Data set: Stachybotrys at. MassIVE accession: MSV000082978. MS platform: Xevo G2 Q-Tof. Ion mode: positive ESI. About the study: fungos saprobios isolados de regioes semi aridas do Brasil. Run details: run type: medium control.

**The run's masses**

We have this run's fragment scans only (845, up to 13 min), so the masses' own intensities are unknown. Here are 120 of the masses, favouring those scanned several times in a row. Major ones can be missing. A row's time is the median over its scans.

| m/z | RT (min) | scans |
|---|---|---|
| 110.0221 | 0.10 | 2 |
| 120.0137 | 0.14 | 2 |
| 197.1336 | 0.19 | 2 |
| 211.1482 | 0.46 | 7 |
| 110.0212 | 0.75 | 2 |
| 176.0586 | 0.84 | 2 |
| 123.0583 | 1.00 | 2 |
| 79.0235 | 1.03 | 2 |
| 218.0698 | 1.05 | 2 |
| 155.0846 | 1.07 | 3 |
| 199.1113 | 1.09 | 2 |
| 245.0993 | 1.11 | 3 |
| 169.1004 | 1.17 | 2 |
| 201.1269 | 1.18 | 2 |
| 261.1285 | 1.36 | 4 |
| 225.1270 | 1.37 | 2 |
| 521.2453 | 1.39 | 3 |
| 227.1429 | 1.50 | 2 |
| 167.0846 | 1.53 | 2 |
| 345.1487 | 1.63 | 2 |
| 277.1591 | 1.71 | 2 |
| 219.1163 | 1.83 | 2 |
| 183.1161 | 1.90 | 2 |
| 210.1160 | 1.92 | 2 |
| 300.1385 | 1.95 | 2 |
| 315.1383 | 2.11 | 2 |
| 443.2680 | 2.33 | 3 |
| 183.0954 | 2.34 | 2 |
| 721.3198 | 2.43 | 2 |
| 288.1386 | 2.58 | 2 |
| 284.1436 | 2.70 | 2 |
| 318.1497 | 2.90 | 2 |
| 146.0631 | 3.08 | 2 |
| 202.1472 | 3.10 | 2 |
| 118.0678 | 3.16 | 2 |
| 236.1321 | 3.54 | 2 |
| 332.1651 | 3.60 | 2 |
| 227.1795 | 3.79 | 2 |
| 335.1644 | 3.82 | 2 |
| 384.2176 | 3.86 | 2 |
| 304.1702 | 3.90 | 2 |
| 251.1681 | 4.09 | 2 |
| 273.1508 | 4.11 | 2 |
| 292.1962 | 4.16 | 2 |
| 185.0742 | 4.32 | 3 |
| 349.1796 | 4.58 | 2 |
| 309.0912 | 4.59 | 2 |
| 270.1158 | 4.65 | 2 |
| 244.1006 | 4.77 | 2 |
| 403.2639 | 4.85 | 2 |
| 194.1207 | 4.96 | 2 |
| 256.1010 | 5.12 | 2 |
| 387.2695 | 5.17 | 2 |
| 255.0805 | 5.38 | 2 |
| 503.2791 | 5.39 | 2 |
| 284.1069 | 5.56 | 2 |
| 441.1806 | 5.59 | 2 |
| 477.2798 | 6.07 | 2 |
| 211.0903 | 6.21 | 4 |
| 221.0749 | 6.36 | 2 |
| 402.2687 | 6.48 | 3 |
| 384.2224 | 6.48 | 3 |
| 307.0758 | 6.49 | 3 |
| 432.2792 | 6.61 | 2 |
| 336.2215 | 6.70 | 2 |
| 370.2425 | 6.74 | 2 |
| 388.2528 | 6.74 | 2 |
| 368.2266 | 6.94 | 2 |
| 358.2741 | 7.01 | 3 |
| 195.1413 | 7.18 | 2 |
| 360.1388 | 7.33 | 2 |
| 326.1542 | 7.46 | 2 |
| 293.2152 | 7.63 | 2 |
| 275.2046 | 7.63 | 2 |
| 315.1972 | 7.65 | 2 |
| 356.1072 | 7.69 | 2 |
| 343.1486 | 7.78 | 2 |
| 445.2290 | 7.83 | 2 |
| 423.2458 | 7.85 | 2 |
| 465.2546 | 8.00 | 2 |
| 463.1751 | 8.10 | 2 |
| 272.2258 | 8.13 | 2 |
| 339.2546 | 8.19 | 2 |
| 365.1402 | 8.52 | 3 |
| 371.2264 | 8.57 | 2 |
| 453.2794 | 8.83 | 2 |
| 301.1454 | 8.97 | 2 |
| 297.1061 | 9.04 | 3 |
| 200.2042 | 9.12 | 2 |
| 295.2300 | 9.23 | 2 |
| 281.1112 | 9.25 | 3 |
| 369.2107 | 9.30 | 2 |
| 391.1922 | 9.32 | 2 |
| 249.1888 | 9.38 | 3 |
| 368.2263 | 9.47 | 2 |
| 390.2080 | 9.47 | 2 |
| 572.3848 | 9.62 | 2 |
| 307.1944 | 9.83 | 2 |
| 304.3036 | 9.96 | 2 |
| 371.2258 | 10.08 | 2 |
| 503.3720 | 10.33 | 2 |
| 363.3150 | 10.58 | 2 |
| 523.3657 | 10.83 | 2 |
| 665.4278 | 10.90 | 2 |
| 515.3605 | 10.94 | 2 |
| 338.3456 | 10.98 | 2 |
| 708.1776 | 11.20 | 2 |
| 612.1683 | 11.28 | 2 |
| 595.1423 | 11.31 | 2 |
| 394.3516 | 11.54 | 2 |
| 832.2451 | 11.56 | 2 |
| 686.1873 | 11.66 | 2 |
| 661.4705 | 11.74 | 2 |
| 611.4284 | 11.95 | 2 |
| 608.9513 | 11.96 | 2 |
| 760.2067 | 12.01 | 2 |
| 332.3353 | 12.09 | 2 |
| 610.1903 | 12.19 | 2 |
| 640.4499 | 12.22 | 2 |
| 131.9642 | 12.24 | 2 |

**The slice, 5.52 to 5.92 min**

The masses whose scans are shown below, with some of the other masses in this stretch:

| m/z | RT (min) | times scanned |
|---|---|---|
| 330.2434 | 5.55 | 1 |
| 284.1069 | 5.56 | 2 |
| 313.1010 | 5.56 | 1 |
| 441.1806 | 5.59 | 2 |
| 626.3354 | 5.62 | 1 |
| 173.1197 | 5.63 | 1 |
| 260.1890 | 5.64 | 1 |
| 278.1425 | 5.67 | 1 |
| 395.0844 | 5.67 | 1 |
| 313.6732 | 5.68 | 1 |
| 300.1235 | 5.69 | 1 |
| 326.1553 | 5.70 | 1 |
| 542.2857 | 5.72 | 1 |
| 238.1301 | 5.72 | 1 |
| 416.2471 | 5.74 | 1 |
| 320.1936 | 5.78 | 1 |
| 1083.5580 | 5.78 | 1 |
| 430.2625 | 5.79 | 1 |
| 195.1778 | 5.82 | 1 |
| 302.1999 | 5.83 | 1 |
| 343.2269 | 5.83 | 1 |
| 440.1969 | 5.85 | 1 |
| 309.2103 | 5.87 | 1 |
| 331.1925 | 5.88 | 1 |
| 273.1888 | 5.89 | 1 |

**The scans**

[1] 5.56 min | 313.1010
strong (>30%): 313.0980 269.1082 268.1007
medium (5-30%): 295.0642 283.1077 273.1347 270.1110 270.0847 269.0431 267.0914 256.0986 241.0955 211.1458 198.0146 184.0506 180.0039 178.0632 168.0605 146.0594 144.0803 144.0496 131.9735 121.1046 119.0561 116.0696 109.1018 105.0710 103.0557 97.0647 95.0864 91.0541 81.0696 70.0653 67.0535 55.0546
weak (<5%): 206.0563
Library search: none. No formula scored well. Precursor loses CO2 to 269.1082, CH2O2 to 267.0914. Fragments with one fitting formula: 144.0803 C10H10N+, 116.0696 C5H10NO2+, 109.1018 C8H13+, 95.0864 C7H11+, 91.0541 C7H7+, 81.0696 C6H9+, 70.0653 C4H8N+, 67.0535 C5H7+, 55.0546 C4H7+. Possible markers: 91.0541 (benzyl or tropylium), 70.0653 (proline immonium).

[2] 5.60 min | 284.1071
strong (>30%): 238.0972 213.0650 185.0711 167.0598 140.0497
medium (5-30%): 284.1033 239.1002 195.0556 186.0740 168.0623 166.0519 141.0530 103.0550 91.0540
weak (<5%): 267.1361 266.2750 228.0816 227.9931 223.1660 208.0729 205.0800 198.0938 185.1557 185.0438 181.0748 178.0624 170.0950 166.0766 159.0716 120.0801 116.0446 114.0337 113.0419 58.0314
[M+H]+ of C15H13N3O3; best candidate, uncertain: 2-(9H-pyrido[3,4-b]indole-3-carbonylamino)propanoic acid, CC(NC(=O)c1cc2c(cn1)[nH]c1ccccc12)C(=O)O. (p = 0.61).
Structure candidates for C15H13N3O3 [M+H]+, most likely first:
- 2-(9H-pyrido[3,4-b]indole-3-carbonylamino)propanoic acid, CC(NC(=O)c1cc2c(cn1)[nH]c1ccccc12)C(=O)O: 0.61
- CC(NC(=O)c1nccc2c1[nH]c1ccccc12)C(=O)O (in silico): 0.05
- other: 0.34
Peaks:
- 91.0540 C7H7+
- 103.0550 C8H7+
- 140.0497 C10H6N+
- 167.0598 C11H7N2+
- 185.0711 C11H9N2O+ (loss of C4H5NO2)
- 195.0556 C12H7N2O+ (loss of C3H7NO2)
- 213.0650 C12H9N2O2+ (loss of C3H5NO)
- 238.0972 C14H12N3O+ (loss of CH2O2)
- 284.1033 precursor

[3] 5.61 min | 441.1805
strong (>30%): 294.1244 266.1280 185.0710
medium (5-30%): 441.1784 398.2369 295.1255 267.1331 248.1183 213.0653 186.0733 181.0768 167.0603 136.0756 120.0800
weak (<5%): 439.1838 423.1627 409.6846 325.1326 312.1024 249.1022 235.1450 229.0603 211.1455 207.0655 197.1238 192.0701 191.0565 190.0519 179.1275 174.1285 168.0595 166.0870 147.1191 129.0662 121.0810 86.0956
C22H25N4O6+; most likely C22H24N4O6 as [M+H]+. No structure assigned. (p = 0.91). Likely class: Carboxylic acids and derivatives.
Structure candidates for C22H24N4O6 [M+H]+, most likely first:
- CC(C)C(NC(=O)c1cc2c(cn1)[nH]c1ccccc12)C(=O)NC(CCC(=O)O)C(=O)O (in silico): 0.22
- other: 0.78
Peaks:
- 120.0800 C8H10N+
- 136.0756 C8H10NO+
- 167.0603 C11H7N2+
- 181.0768 C12H9N2+
- 185.0710 C11H9N2O+
- 191.0565 C8H7N4O2+
- 213.0653 C12H9N2O2+
- 229.0603 C12H9N2O3+
- 248.1183 C16H14N3+
- 266.1280 C16H16N3O+
- 441.1784 precursor

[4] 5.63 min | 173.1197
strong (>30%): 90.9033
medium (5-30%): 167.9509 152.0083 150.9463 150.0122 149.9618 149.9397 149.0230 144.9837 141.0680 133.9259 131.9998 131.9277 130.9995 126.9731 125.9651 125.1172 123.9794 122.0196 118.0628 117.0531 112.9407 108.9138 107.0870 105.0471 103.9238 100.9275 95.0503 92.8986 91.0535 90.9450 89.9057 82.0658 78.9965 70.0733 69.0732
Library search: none. No formula scored well.

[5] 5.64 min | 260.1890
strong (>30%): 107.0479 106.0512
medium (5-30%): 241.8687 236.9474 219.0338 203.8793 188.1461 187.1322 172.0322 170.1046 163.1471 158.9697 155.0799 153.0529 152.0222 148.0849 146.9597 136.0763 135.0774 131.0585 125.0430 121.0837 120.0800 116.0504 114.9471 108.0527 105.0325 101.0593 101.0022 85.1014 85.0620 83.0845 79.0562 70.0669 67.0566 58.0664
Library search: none. No formula scored well. Fragments with one fitting formula: 85.1014 C6H13+, 83.0845 C6H11+.

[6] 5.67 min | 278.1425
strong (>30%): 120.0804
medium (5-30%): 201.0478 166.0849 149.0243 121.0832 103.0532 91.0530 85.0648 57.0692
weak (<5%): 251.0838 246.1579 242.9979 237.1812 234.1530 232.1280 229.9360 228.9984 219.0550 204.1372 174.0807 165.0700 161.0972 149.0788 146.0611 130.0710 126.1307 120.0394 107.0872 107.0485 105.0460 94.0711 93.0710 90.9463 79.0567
C15H20NO4+; most likely C15H19NO4 as [M+H]+. No structure assigned. This scan alone may not settle the call. (p = 0.80).
Peaks:
- 57.0692 C4H9+
- 85.0648 C5H9O+
- 91.0530 C7H7+
- 103.0532 C8H7+
- 120.0804 C8H10N+
- 166.0849 C9H12NO2+

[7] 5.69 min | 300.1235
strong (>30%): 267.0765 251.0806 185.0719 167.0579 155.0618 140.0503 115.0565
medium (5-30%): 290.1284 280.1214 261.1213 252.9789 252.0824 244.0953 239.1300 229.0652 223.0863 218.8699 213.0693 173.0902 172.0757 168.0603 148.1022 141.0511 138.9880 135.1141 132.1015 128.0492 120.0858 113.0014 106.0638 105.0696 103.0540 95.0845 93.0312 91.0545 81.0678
Comes out with scan 6, and together they fit one molecule, C15H19NO4, as [M+H]+ there and [M+Na]+ here. So this ion is probably C15H19NNaO4+.

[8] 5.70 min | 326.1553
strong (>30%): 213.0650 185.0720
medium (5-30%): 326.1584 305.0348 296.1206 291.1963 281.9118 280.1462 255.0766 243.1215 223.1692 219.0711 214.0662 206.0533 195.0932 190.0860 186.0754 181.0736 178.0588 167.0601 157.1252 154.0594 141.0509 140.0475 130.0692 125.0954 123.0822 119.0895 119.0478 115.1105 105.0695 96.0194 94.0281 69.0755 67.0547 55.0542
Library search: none. No formula scored well. Precursor loses CH2O2 to 280.1462. Fragments with one fitting formula: 105.0695 C8H9+, 67.0547 C5H7+, 55.0542 C4H7+.

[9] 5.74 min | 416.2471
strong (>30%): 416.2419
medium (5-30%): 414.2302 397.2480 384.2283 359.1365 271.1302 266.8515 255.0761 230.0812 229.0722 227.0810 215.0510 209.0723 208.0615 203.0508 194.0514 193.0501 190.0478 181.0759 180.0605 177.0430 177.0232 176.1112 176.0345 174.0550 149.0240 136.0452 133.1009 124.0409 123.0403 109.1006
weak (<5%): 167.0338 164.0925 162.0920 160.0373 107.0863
Ion formula probably C24H34NO5+. This scan alone may not settle the call.

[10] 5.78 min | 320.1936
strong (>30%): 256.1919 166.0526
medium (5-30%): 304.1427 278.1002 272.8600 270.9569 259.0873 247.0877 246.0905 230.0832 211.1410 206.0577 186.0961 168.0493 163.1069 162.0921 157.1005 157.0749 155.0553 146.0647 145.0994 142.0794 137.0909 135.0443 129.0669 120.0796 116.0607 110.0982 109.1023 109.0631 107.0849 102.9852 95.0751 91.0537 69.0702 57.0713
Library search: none. No formula scored well. Fragments with one fitting formula: 163.1069 C6H15N2O3+, 107.0849 C8H11+, 91.0537 C7H7+, 69.0702 C5H9+.

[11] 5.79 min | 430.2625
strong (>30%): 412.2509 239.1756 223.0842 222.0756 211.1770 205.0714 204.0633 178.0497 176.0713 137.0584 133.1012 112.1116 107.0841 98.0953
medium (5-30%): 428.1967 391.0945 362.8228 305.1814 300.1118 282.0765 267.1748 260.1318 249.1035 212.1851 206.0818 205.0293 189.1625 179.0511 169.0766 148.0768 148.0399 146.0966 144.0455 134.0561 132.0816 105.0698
Ion formula probably C25H36NO5+.

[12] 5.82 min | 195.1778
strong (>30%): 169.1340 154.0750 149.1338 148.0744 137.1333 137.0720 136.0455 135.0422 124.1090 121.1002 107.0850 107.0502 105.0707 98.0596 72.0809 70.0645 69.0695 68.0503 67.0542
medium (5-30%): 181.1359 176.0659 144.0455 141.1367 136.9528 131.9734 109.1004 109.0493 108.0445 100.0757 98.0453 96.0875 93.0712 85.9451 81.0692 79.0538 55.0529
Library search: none. No formula scored well. Precursor loses C2H6O to 149.1338.

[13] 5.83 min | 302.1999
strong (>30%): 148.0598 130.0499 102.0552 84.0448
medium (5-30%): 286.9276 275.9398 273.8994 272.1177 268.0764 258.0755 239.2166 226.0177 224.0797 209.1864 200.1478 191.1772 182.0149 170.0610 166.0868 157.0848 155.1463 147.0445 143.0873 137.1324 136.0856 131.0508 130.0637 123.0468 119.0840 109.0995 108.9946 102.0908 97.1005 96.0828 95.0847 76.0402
Tentatively Glu-C10:0, CCCCCCCCCC(=O)NC(CCC(=O)O)C(=O)O or a related isomer (C15H27NO5, [M+H]+).

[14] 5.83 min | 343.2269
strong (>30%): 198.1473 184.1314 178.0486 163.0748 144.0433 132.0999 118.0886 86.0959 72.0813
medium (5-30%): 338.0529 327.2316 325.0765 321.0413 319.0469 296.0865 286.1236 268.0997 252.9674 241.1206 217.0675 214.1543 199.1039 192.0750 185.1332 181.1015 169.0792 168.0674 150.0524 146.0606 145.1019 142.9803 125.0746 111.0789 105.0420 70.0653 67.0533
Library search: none. No formula scored well. Fragments with one fitting formula: 145.1019 C11H13+, 86.0959 C5H12N+, 72.0813 C4H10N+, 70.0653 C4H8N+. Possible markers: 86.0959 (leucine or isoleucine immonium), 70.0653 (proline immonium).

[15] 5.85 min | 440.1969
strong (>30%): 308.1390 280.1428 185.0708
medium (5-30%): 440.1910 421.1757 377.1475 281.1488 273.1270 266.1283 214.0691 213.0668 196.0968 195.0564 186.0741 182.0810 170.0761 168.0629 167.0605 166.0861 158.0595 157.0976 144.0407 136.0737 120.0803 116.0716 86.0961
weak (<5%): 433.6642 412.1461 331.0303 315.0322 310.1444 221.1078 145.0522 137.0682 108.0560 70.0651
C22H26N5O5+; most likely C22H25N5O5 as [M+H]+. No structure assigned. (p = 0.74).
Structure candidates for C22H25N5O5 [M+H]+, most likely first:
- CC(C)CC(NC(=O)c1cc2c(cn1)[nH]c1ccccc12)C(=O)NC(CC(N)=O)C(=O)O (in silico): 0.18
- other: 0.82
Peaks:
- 70.0651 C4H8N+
- 86.0961 C5H12N+
- 108.0560 C5H6N3+
- 120.0803 C8H10N+
- 144.0407 C4H6N3O3+
- 157.0976 C7H13N2O2+
- 158.0595 C10H8NO+
- 166.0861 C9H12NO2+
- 167.0605 C11H7N2+
- 168.0629 C6H8N4O2+•
- 170.0761 C3H12N3O5+
- 182.0810 C9H12NO3+
- 185.0708 C11H9N2O+
- 196.0968 C10H14NO3+
- 213.0668 C12H9N2O2+
- 221.1078 C15H13N2+
- 266.1283 C16H16N3O+
- 280.1428 C17H18N3O+
- 308.1390 C18H18N3O2+
- 440.1910 precursor

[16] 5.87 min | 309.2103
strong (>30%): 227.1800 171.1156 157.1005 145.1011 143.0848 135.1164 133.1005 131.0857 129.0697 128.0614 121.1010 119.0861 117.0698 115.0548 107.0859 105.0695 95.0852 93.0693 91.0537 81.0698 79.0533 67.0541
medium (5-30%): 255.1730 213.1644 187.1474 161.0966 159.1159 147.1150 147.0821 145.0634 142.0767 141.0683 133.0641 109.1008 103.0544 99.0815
Ion formula probably C18H29O4+. (p = 0.63).
Peaks:
- 67.0541 C5H7+
- 79.0533 C6H7+
- 81.0698 C6H9+
- 91.0537 C7H7+
- 93.0693 C7H9+
- 95.0852 C7H11+
- 103.0544 C8H7+
- 105.0695 C8H9+
- 107.0859 C8H11+
- 109.1008 C8H13+
- 115.0548 C9H7+
- 117.0698 C9H9+
- 119.0861 C9H11+
- 121.1010 C9H13+
- 128.0614 C10H8+•
- 129.0697 C10H9+
- 131.0857 C10H11+
- 133.0641 C9H9O+
- 133.1005 C10H13+
- 135.1164 C10H15+
- 142.0767 C11H10+•
- 143.0848 C11H11+
- 145.0634 C10H9O+
- 145.1011 C11H13+
- 157.1005 C12H13+
- 159.1159 C12H15+
- 161.0966 C11H13O+
- 187.1474 C14H19+
- 213.1644 C16H21+
- 227.1800 C17H23+
- 255.1730 C18H23O+ (loss of 3 H2O)

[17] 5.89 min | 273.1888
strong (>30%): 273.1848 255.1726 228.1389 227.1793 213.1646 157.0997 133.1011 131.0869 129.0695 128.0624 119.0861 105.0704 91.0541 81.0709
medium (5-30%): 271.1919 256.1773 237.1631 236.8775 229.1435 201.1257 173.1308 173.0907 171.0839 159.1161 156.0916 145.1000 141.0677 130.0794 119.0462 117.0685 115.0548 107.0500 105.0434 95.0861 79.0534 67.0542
Ion formula C18H25O2+; adduct and structure open. (p = 0.99).
Peaks:
- 67.0542 C5H7+
- 79.0534 C6H7+
- 91.0541 C7H7+
- 95.0861 C7H11+
- 105.0704 C8H9+
- 107.0500 C7H7O+
- 115.0548 C9H7+
- 117.0685 C9H9+
- 119.0861 C9H11+
- 128.0624 C10H8+•
- 129.0695 C10H9+
- 133.1011 C10H13+
- 145.1000 C11H13+
- 157.0997 C12H13+
- 159.1161 C12H15+
- 201.1257 C14H17O+ (loss of C4H8O)
- 213.1646 C16H21+ (loss of C2H4O2)
- 227.1793 C17H23+ (loss of CH2O2)
- 237.1631 C18H21+ (loss of 2 H2O)
- 255.1726 C18H23O+ (loss of H2O)
- 273.1848 precursor

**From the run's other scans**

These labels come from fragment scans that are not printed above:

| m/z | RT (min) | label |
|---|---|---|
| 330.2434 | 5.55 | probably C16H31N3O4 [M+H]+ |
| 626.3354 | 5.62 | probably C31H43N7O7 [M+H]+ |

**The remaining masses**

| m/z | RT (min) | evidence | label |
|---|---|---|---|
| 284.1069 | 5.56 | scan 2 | tentatively 2-(9H-pyrido[3,4-b]indole-3-carbonylamino)propanoic acid, C15H13N3O3 [M+H]+ |
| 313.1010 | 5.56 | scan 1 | unlabelled |
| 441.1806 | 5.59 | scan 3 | probably C22H24N4O6 [M+H]+ |
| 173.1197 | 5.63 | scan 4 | unlabelled |
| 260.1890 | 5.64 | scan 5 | unlabelled |
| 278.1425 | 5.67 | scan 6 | probably C15H19NO4 [M+H]+ |
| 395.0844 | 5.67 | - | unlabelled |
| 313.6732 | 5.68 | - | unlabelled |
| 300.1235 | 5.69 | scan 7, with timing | probably [M+Na]+ of the molecule that gives 278.1425 (C15H19NO4) |
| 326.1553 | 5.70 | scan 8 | unlabelled |
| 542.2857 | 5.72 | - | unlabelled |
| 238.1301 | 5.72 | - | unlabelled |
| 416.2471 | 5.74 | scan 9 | tentatively C24H34NO5+ |
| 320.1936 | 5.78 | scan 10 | unlabelled |
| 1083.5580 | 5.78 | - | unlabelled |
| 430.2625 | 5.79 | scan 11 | tentatively C25H36NO5+ |
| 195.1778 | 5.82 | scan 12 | unlabelled |
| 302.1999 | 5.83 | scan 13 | tentatively Glu-C10:0 or an isomer, C15H27NO5 [M+H]+ |
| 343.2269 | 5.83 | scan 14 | unlabelled |
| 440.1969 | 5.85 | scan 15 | probably C22H25N5O5 [M+H]+ |
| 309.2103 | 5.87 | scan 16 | tentatively C18H29O4+ |
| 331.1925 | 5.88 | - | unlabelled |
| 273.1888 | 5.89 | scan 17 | C18H25O2+ |

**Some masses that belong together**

- At 5.67 min, 2 masses probably come from one molecule, C15H19NO4: 278.1425 [M+H]+ and 300.1235 [M+Na]+.